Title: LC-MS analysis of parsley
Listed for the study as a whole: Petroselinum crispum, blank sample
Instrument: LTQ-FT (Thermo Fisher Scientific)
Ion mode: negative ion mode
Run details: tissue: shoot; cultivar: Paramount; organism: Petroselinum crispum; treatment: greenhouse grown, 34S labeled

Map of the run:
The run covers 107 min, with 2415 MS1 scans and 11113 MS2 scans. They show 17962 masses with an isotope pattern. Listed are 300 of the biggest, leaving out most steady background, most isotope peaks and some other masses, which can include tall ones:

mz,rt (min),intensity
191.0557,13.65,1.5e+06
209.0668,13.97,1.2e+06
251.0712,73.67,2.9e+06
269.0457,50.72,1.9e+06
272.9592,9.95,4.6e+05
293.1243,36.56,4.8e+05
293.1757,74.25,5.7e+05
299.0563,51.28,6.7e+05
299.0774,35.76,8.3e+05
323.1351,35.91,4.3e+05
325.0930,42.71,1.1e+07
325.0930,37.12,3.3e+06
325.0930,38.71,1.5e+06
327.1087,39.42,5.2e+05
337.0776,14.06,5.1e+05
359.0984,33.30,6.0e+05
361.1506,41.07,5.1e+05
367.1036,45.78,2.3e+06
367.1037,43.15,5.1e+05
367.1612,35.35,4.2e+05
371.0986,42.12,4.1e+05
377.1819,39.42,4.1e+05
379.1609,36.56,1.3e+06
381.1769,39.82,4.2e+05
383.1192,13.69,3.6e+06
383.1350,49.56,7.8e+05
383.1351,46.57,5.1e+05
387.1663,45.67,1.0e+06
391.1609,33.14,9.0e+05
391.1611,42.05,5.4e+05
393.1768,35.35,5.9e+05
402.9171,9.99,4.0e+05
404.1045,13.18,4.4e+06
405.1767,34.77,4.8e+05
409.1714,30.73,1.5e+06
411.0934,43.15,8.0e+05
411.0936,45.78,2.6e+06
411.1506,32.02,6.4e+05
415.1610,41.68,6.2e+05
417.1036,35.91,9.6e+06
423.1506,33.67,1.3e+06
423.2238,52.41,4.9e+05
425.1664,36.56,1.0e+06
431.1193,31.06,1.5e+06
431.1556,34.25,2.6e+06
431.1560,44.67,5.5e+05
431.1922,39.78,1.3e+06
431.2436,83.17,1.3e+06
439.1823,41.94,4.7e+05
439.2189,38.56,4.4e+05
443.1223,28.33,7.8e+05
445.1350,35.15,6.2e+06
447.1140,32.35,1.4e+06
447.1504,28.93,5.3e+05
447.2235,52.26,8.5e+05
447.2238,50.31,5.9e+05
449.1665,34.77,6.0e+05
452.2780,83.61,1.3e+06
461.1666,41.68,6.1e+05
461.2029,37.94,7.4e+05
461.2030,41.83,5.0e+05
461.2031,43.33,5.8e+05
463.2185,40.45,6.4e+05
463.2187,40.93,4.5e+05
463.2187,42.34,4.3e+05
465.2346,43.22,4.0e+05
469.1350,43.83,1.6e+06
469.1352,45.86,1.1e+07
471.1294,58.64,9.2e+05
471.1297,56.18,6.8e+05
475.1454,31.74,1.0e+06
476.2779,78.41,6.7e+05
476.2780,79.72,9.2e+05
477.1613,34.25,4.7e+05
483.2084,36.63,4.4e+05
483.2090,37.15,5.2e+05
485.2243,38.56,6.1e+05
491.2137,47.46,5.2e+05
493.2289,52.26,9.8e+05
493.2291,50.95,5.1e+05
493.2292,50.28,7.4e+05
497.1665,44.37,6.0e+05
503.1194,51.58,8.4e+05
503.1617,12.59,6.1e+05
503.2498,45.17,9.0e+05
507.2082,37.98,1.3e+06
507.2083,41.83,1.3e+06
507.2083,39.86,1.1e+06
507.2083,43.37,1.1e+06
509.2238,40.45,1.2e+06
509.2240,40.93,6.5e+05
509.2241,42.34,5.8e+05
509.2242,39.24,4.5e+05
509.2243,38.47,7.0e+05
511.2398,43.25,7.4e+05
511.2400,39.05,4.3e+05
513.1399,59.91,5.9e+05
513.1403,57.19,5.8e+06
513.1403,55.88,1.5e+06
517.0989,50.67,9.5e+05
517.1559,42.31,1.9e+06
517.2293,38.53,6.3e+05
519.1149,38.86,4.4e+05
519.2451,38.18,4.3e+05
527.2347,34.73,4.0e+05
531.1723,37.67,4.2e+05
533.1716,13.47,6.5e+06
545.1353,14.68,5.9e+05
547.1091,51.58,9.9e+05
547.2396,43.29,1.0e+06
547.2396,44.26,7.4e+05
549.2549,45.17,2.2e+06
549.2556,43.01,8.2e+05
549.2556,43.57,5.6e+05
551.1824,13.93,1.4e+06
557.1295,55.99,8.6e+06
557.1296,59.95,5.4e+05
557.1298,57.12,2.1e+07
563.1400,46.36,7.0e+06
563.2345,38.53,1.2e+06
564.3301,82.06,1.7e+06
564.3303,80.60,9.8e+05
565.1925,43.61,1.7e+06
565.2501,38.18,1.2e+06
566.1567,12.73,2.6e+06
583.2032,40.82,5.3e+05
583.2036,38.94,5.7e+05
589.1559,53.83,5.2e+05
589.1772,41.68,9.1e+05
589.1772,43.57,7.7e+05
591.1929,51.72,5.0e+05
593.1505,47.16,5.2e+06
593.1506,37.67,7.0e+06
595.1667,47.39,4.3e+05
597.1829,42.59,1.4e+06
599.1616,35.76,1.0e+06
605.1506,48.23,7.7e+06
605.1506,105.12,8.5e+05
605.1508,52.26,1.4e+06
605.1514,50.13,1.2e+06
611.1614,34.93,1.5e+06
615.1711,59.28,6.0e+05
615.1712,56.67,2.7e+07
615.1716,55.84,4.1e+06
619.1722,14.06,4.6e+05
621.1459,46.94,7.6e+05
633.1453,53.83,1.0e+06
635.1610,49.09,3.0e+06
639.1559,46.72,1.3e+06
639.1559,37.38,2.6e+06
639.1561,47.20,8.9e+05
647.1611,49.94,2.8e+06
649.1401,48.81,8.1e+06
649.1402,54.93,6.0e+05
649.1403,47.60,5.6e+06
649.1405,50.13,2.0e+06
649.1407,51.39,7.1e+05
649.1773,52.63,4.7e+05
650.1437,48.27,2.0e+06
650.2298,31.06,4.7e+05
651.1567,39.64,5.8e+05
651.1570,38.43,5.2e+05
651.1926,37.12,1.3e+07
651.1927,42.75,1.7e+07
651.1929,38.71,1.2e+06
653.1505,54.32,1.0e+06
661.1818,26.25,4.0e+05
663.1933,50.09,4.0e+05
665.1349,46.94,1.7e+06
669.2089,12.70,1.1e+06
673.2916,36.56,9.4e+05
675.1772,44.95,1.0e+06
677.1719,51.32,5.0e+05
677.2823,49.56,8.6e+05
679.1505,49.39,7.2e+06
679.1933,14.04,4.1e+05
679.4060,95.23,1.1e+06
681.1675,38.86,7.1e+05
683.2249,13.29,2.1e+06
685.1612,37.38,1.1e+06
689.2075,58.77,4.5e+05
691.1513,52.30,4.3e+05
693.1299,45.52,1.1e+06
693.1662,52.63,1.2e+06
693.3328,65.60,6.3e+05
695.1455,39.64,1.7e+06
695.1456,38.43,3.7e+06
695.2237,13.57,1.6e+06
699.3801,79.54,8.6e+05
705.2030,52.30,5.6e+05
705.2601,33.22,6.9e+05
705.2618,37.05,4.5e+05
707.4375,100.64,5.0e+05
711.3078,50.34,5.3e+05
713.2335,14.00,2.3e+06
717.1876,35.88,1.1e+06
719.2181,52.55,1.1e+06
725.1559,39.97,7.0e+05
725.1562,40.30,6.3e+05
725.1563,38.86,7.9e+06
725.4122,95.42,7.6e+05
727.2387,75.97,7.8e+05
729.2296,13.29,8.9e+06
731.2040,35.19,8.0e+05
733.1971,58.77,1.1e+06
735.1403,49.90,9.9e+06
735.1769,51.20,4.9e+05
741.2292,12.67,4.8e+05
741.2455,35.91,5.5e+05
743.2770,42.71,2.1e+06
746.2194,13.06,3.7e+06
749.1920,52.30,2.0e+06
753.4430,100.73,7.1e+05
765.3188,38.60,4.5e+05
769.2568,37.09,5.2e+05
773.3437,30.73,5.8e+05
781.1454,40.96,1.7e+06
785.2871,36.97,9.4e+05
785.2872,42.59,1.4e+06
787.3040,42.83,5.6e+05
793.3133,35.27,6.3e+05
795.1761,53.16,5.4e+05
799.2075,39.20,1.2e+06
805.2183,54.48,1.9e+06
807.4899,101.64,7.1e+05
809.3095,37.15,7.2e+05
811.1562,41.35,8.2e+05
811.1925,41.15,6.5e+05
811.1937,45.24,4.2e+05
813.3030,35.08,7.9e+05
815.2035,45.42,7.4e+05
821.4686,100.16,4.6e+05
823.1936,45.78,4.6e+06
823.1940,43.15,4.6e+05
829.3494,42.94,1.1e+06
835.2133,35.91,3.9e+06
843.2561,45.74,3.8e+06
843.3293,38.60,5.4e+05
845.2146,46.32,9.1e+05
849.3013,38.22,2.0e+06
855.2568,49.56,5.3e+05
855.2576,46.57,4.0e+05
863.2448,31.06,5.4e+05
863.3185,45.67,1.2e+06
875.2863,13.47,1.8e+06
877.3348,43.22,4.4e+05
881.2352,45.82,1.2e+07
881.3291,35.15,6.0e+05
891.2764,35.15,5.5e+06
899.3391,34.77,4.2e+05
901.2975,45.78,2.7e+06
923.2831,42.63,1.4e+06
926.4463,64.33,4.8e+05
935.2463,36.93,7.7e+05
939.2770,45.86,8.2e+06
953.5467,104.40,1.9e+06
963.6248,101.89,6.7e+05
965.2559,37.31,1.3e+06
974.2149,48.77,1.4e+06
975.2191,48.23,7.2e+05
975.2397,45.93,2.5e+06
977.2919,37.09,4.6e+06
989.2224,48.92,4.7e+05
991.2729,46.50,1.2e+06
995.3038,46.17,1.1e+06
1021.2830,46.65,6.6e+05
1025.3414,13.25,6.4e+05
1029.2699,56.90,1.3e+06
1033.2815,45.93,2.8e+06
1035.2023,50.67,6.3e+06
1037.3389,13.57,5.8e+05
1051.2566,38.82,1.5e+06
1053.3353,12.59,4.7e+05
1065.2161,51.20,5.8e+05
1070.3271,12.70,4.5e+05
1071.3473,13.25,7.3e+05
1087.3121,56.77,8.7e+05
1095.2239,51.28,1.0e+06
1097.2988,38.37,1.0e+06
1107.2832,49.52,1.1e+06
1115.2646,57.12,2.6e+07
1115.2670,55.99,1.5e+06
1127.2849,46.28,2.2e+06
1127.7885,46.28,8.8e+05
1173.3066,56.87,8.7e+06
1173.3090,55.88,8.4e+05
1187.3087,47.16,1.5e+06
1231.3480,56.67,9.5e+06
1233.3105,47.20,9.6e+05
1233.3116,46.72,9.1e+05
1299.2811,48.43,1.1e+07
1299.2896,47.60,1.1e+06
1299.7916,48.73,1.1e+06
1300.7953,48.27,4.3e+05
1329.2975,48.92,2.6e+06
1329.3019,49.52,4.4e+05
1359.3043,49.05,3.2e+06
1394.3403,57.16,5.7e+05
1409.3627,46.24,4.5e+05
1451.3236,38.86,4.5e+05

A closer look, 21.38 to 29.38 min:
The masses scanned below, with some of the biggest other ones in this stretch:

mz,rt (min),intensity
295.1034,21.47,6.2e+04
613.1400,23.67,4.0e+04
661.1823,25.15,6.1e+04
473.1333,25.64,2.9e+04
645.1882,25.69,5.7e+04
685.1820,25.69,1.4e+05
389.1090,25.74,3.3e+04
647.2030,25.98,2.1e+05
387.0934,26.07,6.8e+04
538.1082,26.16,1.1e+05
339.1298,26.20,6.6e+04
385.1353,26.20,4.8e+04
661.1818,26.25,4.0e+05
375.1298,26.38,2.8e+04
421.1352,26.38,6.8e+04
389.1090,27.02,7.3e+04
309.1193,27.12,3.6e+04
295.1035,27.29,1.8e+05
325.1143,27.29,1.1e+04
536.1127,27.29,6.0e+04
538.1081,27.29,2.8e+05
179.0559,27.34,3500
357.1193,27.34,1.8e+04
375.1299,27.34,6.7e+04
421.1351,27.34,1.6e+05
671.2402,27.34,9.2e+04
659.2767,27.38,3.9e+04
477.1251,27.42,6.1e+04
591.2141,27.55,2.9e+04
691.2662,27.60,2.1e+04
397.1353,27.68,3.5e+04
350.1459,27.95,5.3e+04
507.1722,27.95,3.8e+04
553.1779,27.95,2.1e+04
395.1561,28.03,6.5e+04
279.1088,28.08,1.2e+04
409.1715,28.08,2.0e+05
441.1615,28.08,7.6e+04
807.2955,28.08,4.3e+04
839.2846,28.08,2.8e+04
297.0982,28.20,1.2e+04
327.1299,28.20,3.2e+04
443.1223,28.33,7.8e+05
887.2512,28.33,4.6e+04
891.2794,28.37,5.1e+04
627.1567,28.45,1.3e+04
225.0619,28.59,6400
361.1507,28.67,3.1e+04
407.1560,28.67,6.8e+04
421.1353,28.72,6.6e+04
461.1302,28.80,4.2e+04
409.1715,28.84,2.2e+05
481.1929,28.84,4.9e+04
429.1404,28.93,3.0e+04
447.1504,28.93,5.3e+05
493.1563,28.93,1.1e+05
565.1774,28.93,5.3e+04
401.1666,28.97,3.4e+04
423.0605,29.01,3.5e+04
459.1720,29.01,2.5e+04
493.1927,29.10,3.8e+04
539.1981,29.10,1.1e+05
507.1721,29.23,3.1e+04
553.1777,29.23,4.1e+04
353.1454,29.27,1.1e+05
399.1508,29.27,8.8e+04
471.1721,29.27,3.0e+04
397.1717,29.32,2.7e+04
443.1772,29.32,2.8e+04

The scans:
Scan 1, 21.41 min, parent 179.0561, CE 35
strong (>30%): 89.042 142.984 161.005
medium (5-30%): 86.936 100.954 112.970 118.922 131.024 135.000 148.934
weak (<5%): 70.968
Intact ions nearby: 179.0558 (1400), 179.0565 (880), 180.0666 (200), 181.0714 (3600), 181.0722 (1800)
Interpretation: Best ion formula, uncertain: C6H11O6-. Much of the strong signal is not assigned to this ion.

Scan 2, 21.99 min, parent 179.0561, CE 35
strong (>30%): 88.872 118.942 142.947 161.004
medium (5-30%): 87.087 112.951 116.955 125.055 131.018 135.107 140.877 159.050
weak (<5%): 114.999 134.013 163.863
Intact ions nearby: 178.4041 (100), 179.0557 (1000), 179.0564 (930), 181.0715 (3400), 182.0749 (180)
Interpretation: Best ion formula, uncertain: C6H11O6-. This scan alone may not settle the call. Much of the strong signal is not assigned to this ion. The spectrum may be mixed.

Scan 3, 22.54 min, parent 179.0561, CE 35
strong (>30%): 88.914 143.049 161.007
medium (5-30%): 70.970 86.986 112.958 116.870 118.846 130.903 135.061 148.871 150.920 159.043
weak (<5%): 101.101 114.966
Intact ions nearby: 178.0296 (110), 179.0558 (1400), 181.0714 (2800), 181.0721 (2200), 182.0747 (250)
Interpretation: Best ion formula, uncertain: C6H11O6-. Another ion of the same compound would help confirm this. Much of the strong signal is not assigned to this ion.

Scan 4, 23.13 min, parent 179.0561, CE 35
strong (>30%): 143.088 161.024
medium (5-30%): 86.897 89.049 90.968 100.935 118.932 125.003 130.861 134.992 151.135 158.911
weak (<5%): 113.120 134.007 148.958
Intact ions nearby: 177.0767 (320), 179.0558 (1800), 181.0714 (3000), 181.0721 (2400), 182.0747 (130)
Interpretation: Best ion formula, uncertain: C6H11O6-. Much of the strong signal is not assigned to this ion.

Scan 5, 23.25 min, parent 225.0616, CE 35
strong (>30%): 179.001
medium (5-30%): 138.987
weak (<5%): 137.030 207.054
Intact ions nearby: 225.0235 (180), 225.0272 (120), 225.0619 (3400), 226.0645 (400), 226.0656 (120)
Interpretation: Best ion formula, uncertain: C7H13O8-. This scan alone may not settle the call. Much of the strong signal is not assigned to this ion.

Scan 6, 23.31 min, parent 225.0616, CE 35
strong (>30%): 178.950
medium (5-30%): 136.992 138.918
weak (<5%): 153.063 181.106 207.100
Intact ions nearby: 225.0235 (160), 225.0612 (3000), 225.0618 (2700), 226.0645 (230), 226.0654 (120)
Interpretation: Best ion formula, uncertain: C7H13O8-. Much of the strong signal is not assigned to this ion. The spectrum may be mixed.

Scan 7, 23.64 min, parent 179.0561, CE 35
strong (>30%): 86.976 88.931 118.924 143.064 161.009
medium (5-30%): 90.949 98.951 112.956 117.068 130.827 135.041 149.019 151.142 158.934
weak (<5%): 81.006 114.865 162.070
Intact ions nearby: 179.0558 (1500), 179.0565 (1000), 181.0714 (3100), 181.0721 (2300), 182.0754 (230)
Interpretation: Best ion formula, uncertain: C6H11O6-. Much of the strong signal is not assigned to this ion.

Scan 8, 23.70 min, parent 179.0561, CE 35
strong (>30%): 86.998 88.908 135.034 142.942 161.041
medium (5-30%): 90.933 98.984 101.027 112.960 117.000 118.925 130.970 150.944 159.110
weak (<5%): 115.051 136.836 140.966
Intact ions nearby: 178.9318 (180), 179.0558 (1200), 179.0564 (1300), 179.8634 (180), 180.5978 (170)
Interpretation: C6H11O6-; most likely C6H12O6 as [M-H]-. No structure assigned. Much of the strong signal is not assigned to this ion. The spectrum may be mixed.

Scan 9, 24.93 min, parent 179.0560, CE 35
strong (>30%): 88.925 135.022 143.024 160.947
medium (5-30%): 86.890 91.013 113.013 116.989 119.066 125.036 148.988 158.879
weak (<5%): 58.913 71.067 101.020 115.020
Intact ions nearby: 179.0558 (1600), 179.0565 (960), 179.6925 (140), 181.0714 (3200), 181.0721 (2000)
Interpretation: Best ion formula, uncertain: C6H11O6-. Another ion of the same compound would help confirm this. Much of the strong signal is not assigned to this ion.

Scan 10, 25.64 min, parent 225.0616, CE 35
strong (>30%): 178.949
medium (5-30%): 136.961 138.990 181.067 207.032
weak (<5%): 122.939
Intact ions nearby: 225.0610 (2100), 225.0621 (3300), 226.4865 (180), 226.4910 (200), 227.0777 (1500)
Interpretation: Best ion formula, uncertain: C7H13O8-. Much of the strong signal is not assigned to this ion.

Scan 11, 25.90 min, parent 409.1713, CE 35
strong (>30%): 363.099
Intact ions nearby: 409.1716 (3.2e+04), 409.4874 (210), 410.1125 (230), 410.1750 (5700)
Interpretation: Best ion formula, uncertain: C17H29O11-. This scan alone may not settle the call. Much of the strong signal is not assigned to this ion.

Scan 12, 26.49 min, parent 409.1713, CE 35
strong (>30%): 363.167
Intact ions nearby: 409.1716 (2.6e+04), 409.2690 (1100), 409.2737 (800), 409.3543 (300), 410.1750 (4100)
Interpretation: Ion formula C17H29O11-; adduct and structure open. (p = 0.92).
Annotated peaks:
- 363.167 C16H27O9- (loss of CH2O2)

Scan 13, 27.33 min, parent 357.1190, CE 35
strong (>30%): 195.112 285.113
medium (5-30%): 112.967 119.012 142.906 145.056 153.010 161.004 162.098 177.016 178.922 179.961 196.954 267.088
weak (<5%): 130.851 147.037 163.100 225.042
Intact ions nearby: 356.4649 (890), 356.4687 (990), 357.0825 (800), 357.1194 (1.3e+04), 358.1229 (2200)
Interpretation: Best ion formula, uncertain: C16H21O9-. Another ion of the same compound would help confirm this. Much of the strong signal is not assigned to this ion.

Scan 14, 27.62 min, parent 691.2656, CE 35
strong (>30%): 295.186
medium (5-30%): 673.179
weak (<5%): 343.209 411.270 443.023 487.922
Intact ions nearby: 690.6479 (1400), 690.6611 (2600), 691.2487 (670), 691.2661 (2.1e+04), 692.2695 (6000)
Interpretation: Tentative formulas, best first: C40H39N2O9-, score 0.15.

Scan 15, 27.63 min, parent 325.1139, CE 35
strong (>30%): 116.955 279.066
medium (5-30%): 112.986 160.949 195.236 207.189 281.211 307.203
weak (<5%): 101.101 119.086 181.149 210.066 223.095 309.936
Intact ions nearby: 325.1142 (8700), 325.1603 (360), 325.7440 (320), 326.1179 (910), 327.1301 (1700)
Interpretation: Best ion formula, uncertain: C12H21O10-. This scan alone may not settle the call. Much of the strong signal is not assigned to this ion.

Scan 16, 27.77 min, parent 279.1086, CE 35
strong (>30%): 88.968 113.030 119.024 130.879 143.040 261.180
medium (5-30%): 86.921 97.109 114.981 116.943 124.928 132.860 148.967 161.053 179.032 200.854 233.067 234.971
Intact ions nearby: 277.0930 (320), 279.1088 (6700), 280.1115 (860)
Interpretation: Best ion formula, uncertain: C11H19O8-. Another ion of the same compound would help confirm this. Much of the strong signal is not assigned to this ion.

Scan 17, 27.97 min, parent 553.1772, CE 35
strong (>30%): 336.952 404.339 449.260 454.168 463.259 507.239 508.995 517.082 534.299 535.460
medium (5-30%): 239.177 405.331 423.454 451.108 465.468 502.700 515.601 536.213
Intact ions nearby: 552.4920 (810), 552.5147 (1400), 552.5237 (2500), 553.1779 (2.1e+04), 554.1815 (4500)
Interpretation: Best ion formula, uncertain: C22H33O16-. Much of the strong signal is not assigned to this ion.

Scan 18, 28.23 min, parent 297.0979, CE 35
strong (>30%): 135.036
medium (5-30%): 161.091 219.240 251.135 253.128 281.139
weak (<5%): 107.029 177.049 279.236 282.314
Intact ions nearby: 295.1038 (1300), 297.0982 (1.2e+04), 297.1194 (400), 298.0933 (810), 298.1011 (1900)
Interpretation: Best ion formula, uncertain: C14H17O7-. This scan alone may not settle the call. Much of the strong signal is not assigned to this ion.

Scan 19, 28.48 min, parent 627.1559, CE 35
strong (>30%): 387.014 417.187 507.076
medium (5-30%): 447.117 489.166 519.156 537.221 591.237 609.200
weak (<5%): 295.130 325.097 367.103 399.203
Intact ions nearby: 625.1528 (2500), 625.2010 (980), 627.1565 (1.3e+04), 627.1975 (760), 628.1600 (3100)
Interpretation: Tentative formulas, best first: C21H32N4O16P-, score 0.09.

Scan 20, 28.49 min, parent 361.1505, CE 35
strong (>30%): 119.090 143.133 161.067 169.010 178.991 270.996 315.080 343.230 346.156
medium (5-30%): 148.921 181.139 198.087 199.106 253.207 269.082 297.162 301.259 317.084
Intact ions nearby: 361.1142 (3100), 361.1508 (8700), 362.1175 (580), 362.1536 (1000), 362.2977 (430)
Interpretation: Best ion formula, uncertain: C16H25O9-. Another ion of the same compound would help confirm this. Much of the strong signal is not assigned to this ion.

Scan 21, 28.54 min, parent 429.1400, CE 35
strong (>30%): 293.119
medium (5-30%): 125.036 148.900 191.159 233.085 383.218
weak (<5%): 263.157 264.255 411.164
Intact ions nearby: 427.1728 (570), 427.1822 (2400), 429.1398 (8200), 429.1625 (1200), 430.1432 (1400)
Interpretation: Tentative formulas, best first: C23H26ClN2O2S-, score 0.27.

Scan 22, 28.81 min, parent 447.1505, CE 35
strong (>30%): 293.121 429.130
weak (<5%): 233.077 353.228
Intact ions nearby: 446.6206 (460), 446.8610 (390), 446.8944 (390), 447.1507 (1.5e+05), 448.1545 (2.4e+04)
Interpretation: Best ion formula, uncertain: C19H27O12-. Another ion of the same compound would help confirm this. Much of the strong signal is not assigned to this ion.

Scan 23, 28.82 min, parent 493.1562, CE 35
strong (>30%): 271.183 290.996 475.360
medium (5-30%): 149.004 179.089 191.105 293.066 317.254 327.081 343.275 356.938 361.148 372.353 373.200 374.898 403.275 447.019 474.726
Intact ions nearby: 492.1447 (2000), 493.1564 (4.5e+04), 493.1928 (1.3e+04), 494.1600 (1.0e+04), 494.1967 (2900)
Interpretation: Best ion formula, uncertain: C20H29O14-. This scan alone may not settle the call. Much of the strong signal is not assigned to this ion.

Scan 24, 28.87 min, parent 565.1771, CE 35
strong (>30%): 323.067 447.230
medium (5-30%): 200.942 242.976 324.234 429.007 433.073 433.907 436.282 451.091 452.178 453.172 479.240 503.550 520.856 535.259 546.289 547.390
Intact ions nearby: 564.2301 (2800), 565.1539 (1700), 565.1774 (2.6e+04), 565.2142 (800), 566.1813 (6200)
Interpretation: Best ion formula, uncertain: C23H33O16-. This scan alone may not settle the call. Much of the strong signal is not assigned to this ion.

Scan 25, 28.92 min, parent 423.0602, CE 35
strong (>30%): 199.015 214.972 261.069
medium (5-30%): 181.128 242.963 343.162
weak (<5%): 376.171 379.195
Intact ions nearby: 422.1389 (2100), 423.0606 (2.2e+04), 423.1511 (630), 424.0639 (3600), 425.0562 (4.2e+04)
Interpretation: Tentative formulas, best first: C19H20ClN2O3S2-, score 0.34.

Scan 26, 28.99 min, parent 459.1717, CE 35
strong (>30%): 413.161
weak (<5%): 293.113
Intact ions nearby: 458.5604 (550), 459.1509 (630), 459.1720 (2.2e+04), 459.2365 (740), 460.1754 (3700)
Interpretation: Best ion formula, uncertain: C17H31O14-.

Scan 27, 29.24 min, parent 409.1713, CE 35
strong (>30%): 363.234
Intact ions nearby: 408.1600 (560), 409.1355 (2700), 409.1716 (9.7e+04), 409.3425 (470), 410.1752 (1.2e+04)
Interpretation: Ion formula C17H29O11-; adduct and structure open. This scan alone may not settle the call. Much of the strong signal is not assigned to this ion.

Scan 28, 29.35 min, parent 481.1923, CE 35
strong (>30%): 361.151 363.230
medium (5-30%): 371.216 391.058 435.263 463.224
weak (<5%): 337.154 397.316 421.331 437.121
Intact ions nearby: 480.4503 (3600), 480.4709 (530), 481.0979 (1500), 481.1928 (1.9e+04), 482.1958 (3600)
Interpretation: Best ion formula, uncertain: C20H33O13-. Much of the strong signal is not assigned to this ion.

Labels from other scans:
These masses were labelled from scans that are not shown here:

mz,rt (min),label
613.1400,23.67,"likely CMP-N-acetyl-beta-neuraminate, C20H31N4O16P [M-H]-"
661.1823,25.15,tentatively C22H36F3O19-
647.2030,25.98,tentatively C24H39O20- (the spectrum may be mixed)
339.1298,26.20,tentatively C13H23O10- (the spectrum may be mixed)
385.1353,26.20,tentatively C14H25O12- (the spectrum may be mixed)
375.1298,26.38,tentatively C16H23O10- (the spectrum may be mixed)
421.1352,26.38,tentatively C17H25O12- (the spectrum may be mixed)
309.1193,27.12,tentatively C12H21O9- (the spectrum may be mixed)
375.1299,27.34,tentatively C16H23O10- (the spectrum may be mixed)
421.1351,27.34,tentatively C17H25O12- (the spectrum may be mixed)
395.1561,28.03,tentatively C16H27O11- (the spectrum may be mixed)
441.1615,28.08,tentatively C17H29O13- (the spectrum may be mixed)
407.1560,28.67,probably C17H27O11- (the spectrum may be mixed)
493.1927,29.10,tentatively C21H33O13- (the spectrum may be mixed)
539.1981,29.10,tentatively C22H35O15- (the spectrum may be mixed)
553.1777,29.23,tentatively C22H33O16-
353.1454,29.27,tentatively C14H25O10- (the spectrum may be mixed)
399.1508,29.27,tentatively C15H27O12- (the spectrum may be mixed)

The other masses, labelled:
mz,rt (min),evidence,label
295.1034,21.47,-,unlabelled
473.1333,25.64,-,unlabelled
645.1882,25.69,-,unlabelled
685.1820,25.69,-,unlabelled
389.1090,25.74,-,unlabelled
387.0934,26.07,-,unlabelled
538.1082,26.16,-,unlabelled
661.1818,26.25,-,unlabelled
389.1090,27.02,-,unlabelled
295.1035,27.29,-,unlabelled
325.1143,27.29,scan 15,tentatively C12H21O10- (the spectrum may be mixed)
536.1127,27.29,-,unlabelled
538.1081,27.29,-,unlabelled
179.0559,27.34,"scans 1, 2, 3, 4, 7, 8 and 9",probably C6H12O6 [M-H]- (the spectrum may be mixed)
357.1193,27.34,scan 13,tentatively C16H21O9- (the spectrum may be mixed)
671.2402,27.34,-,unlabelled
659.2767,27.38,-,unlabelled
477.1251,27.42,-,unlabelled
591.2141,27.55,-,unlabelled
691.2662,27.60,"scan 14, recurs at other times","unlabelled (perhaps background, or a peak's tail)"
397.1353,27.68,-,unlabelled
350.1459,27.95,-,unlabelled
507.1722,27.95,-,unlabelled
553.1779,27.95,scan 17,tentatively C22H33O16- (the spectrum may be mixed)
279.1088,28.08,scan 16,tentatively C11H19O8- (the spectrum may be mixed)
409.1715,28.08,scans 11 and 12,tentatively C17H29O11- (the spectrum may be mixed)
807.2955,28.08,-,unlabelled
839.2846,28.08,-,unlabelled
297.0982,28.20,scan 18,tentatively C14H17O7- (the spectrum may be mixed)
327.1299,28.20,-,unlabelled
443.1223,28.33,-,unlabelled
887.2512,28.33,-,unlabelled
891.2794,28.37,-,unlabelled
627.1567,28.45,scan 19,unlabelled
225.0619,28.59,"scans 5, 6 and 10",tentatively C7H13O8- (the spectrum may be mixed)
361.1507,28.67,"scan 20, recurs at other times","tentatively C16H25O9- (the spectrum may be mixed) (perhaps background, or a peak's tail)"
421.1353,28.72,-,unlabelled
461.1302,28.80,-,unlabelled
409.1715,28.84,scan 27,probably C17H29O11- (the spectrum may be mixed)
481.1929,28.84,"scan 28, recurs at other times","tentatively C20H33O13- (the spectrum may be mixed) (perhaps background, or a peak's tail)"
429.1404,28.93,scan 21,unlabelled
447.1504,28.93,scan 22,tentatively C19H27O12- (the spectrum may be mixed)
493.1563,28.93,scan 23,tentatively C20H29O14- (the spectrum may be mixed)
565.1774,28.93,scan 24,tentatively C23H33O16- (the spectrum may be mixed)
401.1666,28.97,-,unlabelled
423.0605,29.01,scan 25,unlabelled
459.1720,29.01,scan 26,tentatively C17H31O14-
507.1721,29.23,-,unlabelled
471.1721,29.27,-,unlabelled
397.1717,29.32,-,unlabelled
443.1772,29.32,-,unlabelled